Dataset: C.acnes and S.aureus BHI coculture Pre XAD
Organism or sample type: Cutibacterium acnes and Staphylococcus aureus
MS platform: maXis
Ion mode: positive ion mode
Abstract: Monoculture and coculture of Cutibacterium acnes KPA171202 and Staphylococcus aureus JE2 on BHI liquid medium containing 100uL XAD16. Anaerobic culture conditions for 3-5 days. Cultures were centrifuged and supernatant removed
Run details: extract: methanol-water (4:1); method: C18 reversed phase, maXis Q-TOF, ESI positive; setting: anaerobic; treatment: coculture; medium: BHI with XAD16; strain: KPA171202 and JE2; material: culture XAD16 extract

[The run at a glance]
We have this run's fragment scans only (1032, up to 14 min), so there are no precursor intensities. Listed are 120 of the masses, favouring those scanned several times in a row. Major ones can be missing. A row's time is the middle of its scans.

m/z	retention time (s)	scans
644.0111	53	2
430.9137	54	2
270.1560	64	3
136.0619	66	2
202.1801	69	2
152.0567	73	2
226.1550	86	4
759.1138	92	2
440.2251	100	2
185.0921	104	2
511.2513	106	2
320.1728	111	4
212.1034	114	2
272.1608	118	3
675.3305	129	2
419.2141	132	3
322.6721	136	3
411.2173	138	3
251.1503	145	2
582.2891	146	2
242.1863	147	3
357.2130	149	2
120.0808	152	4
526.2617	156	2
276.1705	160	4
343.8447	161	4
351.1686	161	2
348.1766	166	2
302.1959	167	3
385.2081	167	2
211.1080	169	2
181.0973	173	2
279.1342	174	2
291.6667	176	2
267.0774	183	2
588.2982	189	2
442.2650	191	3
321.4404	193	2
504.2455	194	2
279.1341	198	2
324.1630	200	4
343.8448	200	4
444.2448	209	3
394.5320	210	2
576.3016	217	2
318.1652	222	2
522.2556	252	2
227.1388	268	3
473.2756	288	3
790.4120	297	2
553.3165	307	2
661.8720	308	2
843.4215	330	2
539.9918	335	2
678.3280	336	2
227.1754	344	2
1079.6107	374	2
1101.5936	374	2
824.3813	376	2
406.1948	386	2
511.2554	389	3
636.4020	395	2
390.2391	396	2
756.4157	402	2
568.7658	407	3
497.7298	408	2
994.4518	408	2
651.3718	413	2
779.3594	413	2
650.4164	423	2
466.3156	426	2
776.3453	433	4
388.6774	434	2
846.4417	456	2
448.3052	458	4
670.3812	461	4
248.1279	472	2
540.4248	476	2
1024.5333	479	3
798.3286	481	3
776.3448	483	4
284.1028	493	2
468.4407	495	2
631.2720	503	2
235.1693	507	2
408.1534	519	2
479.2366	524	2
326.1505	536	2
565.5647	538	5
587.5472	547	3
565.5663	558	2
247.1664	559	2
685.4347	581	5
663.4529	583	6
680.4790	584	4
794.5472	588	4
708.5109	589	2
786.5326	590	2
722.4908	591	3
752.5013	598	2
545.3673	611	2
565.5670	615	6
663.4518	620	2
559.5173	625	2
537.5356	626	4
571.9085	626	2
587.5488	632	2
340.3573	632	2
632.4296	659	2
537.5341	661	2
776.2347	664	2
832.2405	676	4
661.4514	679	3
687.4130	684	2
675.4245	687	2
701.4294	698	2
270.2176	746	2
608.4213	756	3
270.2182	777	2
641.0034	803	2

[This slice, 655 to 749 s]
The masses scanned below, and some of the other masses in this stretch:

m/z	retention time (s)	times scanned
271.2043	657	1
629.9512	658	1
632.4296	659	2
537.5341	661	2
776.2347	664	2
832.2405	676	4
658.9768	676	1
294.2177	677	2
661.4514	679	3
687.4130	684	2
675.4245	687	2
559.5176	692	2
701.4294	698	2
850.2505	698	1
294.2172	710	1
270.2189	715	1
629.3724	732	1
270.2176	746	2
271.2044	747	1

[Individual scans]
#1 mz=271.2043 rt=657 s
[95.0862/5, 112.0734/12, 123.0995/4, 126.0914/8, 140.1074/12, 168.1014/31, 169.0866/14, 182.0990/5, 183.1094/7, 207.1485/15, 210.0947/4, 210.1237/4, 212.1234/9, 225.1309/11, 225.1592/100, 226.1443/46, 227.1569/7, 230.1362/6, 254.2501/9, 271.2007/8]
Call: Fragments with one fitting formula: 169.0866 C9H13O3+, 95.0862 C7H11+.

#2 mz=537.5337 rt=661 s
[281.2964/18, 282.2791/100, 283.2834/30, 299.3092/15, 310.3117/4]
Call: [M+H]+ of C34H68N2O2; a weak lead is N-[2-(hexadecanoylamino)ethyl]hexadecanamide, CCCCCCCCCCCCCCCC(=O)NCCNC(=O)CCCCCCCCCCCCCCC or something close to it. This scan alone may not settle the call.
Peak formulas, by exact mass:
  281.2964 = C18H37N2+
  282.2791 = C18H36NO+
  310.3117 = C20H40NO+

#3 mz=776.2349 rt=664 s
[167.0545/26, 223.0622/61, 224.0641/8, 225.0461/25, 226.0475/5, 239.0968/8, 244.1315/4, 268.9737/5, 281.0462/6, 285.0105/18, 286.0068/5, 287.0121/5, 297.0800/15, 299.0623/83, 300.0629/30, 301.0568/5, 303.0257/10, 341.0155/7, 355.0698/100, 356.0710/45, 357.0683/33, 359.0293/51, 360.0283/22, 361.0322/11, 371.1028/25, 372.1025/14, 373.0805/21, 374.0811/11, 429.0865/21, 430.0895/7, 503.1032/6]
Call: Likely siloxane background ion.

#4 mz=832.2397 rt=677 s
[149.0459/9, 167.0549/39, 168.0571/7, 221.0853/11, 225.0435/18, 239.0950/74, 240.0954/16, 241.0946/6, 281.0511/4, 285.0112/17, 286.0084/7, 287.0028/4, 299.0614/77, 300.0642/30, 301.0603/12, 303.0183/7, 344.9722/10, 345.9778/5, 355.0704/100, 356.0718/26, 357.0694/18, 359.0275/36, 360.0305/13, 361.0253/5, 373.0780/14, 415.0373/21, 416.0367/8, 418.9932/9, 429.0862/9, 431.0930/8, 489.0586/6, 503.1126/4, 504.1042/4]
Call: Likely siloxane background ion.

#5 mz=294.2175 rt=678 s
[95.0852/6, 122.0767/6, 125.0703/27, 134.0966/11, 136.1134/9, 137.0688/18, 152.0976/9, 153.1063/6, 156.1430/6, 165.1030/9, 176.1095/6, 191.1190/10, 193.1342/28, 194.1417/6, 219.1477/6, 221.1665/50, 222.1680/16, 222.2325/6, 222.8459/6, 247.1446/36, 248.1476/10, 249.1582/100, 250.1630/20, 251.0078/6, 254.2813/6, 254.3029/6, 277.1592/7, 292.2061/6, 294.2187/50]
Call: Fragments with one fitting formula: 134.0966 C9H12N+, 95.0852 C7H11+.

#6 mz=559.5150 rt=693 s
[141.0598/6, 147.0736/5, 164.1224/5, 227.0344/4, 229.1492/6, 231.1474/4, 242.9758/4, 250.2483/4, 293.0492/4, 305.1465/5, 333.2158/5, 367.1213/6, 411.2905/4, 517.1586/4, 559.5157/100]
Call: The ion is C34H68N2NaO2+. This ion alone may not settle the call.

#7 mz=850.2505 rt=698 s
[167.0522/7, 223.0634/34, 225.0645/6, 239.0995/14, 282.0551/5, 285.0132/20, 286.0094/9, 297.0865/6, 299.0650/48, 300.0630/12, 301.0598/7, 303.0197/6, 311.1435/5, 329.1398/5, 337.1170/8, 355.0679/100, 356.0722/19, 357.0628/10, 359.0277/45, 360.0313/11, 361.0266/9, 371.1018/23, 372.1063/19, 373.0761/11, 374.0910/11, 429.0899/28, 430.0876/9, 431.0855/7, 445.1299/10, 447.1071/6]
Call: Likely siloxane background ion.

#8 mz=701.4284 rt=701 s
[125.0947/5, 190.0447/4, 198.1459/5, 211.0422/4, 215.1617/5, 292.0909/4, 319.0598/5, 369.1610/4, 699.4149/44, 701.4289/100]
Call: Best ion formula, uncertain: C40H61O10+. This scan alone may not settle the call.

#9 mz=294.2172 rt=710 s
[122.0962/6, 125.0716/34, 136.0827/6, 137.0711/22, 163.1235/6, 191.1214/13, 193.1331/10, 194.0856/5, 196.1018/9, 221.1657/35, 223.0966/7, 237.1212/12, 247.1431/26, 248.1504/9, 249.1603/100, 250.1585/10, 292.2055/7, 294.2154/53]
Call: Neutral losses: C2H7N to 249.1603. Candidate ion formulas, none certain: C16H28N3O2+ 0.58. Assuming C16H28N3O2+: fragments: 249.1603 C14H21N2O2+, 221.1657 C13H21N2O+, 193.1331 C11H17N2O+, 163.1235 C10H15N2+, 137.0711 C7H9N2O+, 125.0716 C6H9N2O+, 122.0962 C8H12N+.

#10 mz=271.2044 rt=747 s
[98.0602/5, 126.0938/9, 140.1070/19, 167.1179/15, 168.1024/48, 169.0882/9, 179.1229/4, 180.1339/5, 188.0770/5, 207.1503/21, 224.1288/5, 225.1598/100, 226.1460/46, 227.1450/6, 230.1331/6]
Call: Neutral losses: C2H7N to 226.1460.

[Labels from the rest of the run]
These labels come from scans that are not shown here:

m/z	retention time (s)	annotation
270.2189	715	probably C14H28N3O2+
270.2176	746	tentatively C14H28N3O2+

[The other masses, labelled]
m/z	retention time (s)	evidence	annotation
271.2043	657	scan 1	unassigned
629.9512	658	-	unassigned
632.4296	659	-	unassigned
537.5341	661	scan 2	tentatively N-[2-(hexadecanoylamino)ethyl]hexadecanamide or an isomer, C34H68N2O2 [M+H]+, usually a lab contaminant
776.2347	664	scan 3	probably a siloxane background ion
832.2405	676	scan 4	probably a siloxane background ion
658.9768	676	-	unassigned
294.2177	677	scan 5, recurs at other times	unassigned (perhaps background, or a peak's tail)
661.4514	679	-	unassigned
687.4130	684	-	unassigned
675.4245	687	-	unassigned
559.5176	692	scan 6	probably C34H68N2NaO2+
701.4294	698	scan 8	tentatively C40H61O10+
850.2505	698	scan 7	probably a siloxane background ion
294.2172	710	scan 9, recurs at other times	unassigned (perhaps background, or a peak's tail)
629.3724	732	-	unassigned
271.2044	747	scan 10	unassigned